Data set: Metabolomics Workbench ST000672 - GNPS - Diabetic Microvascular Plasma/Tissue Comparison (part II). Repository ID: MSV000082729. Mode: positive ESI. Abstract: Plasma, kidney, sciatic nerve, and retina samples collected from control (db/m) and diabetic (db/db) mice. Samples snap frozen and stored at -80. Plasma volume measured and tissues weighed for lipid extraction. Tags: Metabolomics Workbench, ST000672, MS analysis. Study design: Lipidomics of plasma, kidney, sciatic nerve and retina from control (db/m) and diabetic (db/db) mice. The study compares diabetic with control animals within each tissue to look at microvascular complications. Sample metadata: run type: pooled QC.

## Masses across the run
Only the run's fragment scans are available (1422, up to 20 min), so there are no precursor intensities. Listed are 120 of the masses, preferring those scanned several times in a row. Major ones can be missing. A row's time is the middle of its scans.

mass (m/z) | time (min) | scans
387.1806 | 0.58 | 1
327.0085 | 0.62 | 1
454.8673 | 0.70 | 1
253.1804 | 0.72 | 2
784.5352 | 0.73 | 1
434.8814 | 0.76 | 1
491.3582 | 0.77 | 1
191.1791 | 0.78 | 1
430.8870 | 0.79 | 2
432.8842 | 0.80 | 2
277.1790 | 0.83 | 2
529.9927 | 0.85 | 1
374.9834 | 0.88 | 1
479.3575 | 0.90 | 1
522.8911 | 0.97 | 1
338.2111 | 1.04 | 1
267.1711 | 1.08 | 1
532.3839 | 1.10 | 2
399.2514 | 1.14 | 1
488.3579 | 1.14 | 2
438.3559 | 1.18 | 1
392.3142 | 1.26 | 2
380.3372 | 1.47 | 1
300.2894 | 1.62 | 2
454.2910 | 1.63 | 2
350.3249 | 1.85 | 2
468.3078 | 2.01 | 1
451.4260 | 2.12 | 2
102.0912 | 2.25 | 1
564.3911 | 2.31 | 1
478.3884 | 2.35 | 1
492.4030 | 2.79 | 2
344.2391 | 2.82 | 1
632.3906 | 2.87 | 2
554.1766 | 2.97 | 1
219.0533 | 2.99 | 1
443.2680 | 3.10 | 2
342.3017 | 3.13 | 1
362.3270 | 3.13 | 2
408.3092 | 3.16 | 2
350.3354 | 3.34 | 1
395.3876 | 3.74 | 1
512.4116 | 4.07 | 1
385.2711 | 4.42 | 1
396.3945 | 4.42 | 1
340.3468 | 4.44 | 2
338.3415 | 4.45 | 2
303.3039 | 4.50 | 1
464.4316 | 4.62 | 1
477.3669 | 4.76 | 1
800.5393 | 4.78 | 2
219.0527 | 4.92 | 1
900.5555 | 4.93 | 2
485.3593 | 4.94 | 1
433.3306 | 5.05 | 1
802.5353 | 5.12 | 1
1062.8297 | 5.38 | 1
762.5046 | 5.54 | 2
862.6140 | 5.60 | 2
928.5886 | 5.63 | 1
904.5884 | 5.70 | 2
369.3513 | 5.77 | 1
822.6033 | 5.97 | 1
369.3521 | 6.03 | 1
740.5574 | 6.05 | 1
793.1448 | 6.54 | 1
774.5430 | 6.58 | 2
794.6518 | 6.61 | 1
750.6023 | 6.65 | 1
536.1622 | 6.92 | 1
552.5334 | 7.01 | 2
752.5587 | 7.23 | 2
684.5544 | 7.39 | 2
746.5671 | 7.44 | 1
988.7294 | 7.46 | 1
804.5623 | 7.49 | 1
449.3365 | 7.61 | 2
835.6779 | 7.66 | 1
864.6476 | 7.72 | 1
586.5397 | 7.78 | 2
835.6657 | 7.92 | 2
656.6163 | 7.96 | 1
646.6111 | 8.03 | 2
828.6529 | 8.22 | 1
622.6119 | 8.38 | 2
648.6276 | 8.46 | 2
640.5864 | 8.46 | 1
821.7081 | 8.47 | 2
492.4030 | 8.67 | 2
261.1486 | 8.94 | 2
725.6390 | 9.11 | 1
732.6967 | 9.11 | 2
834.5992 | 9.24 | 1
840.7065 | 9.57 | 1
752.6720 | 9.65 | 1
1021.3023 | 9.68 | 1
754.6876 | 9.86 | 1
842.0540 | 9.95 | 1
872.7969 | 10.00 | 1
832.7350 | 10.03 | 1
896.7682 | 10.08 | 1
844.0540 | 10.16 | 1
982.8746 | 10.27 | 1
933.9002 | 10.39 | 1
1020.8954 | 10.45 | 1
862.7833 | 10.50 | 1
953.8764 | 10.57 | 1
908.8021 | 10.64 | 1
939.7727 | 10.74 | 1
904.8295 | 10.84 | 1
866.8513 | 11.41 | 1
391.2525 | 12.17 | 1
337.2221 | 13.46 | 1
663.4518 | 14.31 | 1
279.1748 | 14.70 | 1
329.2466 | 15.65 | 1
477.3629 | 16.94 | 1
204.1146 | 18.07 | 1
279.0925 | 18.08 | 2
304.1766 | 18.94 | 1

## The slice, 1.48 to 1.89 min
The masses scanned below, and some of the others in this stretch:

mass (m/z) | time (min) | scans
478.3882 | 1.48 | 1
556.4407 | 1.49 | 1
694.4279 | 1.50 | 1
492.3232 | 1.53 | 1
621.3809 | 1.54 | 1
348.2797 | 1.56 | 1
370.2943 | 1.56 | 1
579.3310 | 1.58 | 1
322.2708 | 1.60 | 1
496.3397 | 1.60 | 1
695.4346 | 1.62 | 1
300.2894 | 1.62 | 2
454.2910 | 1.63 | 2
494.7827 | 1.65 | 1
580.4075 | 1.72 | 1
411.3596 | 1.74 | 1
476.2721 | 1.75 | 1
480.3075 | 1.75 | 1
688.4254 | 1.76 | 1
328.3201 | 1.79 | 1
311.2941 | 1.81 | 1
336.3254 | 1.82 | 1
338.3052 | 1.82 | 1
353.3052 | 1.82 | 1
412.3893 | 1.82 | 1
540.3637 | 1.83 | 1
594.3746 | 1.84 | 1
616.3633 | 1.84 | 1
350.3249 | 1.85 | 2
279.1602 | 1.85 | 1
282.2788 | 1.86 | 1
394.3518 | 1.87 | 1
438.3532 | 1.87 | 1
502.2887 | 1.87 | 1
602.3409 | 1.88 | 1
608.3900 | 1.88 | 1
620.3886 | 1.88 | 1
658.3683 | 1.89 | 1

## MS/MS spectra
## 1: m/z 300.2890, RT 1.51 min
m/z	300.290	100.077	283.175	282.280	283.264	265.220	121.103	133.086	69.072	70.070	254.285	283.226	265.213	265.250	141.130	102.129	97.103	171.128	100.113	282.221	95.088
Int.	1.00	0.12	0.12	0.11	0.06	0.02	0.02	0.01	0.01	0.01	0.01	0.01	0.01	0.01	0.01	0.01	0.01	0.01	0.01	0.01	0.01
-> Likely formula C18H37NO2 ([M+H]+, ion C18H38NO2+). (p = 0.76).
Peak formulas, by exact mass:
- 300.290 C18H38NO2+ (precursor)
- 283.264 C18H35O2+ (loss of NH3)
- 282.280 C18H36NO+ (loss of H2O)
- 254.285 C17H36N+ (loss of CH2O2)
- 102.129 C6H16N+
- 100.113 C6H14N+
- 100.077 C5H10NO+

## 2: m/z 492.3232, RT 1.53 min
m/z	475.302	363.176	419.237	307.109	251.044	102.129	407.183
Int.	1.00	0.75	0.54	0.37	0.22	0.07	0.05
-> Ion formula probably C28H47NO4P+. This spectrum alone may not be enough to confirm it.

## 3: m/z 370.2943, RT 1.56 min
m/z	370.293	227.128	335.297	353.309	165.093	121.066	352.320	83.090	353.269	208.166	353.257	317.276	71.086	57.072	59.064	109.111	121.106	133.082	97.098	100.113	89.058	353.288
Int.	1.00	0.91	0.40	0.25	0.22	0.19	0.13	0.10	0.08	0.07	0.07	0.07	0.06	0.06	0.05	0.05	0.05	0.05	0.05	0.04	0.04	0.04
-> Ion formula C21H40NO4+; adduct and structure open. This scan alone may not settle the call.

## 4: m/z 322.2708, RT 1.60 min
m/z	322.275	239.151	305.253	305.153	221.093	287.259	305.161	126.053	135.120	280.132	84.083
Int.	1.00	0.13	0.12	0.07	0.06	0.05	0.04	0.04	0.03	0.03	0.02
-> Elutes with scan 1, and together they fit one molecule, C18H37NO2, as [M+H]+ there and [M+Na]+ here. From this scan alone: Ion formula probably C20H36NO2+. This scan alone may not settle the call.

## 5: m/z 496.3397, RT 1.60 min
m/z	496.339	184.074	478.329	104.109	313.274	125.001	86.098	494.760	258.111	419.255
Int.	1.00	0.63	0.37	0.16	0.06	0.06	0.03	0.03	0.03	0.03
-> LPC 16:0, C24H50NO7P, [M+H]+ (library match). Branching and the place of the chain on the backbone are not determined. Compound class: lysophosphatidylcholine.
Peak formulas, by exact mass:
- 496.339 C24H51NO7P+ (precursor)
- 478.329 C24H49NO6P+ (loss of H2O)
- 419.255 C21H40O6P+
- 313.274 C19H37O3+
- 184.074 C5H15NO4P+
- 125.001 C2H6O4P+

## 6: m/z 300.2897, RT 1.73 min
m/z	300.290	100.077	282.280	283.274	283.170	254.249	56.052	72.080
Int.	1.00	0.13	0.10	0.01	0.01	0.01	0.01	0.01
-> Likely the lipid SPB 18:1;O2 (C18H37NO2, [M+H]+). (p = 0.84).
Peak formulas, by exact mass:
- 300.290 C18H38NO2+ (precursor)
- 282.280 C18H36NO+ (loss of H2O)
- 254.249 C16H32NO+ (loss of C2H6O)
- 100.077 C5H10NO+
- 72.080 C4H10N+

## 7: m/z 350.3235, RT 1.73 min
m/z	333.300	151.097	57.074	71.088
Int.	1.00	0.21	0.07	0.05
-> Likely formula C19H40O4 ([M+NH4]+, ion C19H44NO4+). (p = 0.71). Class: Organooxygen compounds.
Peak formulas, by exact mass:
- 333.300 C19H41O4+ (loss of NH3)
- 151.097 C6H15O4+
Possible structures for C19H40O4 [M+NH4]+ (probability):
- 2-[2-(2-tridecoxyethoxy)ethoxy]ethanol, CCCCCCCCCCCCCOCCOCCOCCO 0.17
- 2-[2-[2-(11-methyldodecoxy)ethoxy]ethoxy]ethanol, CC(C)CCCCCCCCCCOCCOCCOCCO 0.05
- not listed 0.78

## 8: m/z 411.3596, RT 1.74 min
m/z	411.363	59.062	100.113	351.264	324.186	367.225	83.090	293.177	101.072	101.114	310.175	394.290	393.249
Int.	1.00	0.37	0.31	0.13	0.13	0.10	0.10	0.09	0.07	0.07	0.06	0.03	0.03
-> By mass alone: 101.072 C4H9N2O+, 100.113 C6H14N+. Formula: undetermined. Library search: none.

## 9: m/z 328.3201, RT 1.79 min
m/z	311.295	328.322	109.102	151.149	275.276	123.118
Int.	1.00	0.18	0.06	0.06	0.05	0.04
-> Ion formula C20H42NO2+; adduct and structure open. (p = 1.00).
Peak formulas, by exact mass:
- 328.322 C20H42NO2+ (precursor)
- 311.295 C20H39O2+ (loss of NH3)
- 151.149 C11H19+
- 123.118 C9H15+
- 109.102 C8H13+

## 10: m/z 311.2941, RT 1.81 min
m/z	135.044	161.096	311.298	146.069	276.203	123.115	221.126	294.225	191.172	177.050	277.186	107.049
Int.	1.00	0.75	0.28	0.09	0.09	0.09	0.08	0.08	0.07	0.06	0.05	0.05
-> Ion formula C20H39O2+; adduct and structure open. This scan alone may not settle the call.

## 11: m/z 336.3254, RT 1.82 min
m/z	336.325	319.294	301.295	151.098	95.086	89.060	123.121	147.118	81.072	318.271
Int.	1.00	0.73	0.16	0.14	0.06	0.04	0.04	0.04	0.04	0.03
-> Ion formula probably C22H42NO+.

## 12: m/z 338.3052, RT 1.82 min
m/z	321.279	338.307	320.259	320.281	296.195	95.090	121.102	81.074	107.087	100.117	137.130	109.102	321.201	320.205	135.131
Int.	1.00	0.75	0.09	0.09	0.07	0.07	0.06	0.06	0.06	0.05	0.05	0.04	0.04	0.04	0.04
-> Ion formula C21H40NO2+; adduct and structure open. (p = 0.97).
Peak formulas, by exact mass:
- 338.307 C21H40NO2+ (precursor)
- 321.279 C21H37O2+ (loss of NH3)
- 121.102 C9H13+
- 109.102 C8H13+

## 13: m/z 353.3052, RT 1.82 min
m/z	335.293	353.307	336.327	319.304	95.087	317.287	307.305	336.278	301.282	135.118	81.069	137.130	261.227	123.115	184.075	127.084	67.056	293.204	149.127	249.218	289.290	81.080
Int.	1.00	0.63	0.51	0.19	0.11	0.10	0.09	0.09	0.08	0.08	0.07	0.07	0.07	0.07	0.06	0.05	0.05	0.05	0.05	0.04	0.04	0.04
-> By mass alone: 135.118 C10H15+, 95.087 C7H11+. Formula: undetermined. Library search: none.

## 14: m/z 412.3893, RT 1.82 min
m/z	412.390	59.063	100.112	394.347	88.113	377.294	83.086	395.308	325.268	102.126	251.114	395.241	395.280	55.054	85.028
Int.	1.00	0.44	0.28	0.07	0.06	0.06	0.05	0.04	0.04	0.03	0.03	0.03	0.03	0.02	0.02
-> By mass alone: 100.112 C6H14N+, 88.113 C5H14N+, 83.086 C6H11+, 55.054 C4H7+. Formula: undetermined. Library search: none.

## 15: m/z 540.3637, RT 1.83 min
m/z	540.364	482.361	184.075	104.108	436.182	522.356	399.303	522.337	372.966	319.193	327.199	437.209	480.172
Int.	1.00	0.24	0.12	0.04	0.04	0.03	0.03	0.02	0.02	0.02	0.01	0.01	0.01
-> Ion formula probably C26H55NO8P+. (p = 0.58).
Peak formulas, by exact mass:
- 540.364 C26H55NO8P+ (precursor)
- 522.356 C26H53NO7P+ (loss of H2O)
- 482.361 C24H53NO6P+ (loss of C2H2O2)
- 399.303 C23H44O3P+
- 184.075 C12H10NO+
- 104.108 C5H14NO+

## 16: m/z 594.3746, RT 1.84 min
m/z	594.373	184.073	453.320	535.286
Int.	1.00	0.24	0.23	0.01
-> A weak lead: PC 21:1;O, C29H56NO9P, [M+H]+. (p = 0.68).
Peak formulas, by exact mass:
- 594.373 C29H57NO9P+ (precursor)
- 453.320 C26H45O6+
- 184.073 C5H15NO4P+

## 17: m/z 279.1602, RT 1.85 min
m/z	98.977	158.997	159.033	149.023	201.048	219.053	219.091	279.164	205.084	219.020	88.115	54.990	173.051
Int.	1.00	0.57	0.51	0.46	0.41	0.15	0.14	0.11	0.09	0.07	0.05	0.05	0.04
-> Likely calcium adduct ion: CaC10H27N2O4+. (p = 0.73)

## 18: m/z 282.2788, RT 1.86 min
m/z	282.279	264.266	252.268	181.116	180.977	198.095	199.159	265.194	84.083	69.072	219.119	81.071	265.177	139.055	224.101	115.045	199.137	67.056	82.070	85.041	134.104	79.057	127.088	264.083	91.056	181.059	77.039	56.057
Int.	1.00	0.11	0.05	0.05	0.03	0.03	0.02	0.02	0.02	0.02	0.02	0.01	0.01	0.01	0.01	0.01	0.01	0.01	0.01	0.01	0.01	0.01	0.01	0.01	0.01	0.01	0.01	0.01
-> Likely formula C18H35NO ([M+H]+, ion C18H36NO+).

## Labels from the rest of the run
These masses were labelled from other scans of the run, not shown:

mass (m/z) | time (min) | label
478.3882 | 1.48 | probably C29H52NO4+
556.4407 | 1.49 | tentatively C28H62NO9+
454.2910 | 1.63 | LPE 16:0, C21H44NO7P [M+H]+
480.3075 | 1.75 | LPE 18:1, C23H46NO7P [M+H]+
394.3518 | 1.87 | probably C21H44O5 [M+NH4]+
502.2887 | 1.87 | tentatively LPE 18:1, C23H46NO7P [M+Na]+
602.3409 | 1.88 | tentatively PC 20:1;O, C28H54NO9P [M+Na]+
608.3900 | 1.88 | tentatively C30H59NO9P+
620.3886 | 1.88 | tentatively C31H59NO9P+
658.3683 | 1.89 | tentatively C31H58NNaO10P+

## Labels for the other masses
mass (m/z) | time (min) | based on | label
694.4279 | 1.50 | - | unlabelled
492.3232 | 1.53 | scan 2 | tentatively C28H47NO4P+
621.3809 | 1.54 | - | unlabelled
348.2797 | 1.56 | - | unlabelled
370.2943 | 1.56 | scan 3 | probably C21H40NO4+
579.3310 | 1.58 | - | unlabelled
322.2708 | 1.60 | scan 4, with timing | tentatively C20H36NO2+, though it may just be [M+Na]+ of the molecule that gives 300.2894 (likely SPB 18:1;O2)
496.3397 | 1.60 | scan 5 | putatively LPC 16:0, C24H50NO7P [M+H]+
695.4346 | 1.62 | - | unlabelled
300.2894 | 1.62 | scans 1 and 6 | likely SPB 18:1;O2, C18H37NO2 [M+H]+
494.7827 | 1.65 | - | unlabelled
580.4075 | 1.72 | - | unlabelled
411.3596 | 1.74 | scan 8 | unlabelled
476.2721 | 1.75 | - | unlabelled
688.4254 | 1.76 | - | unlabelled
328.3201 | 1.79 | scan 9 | C20H42NO2+
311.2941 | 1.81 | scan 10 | probably C20H39O2+
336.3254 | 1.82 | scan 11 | tentatively C22H42NO+
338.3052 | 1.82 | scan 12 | C21H40NO2+
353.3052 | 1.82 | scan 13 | unlabelled
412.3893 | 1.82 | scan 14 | unlabelled
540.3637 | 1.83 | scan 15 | tentatively C26H55NO8P+
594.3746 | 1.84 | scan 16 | tentatively PC 21:1;O, C29H56NO9P [M+H]+
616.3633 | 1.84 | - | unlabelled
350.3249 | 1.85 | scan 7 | probably C19H40O4 [M+NH4]+
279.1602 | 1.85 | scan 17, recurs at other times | probably a calcium adduct ion (perhaps background, or a peak's tail)
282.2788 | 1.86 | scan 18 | probably C18H35NO [M+H]+
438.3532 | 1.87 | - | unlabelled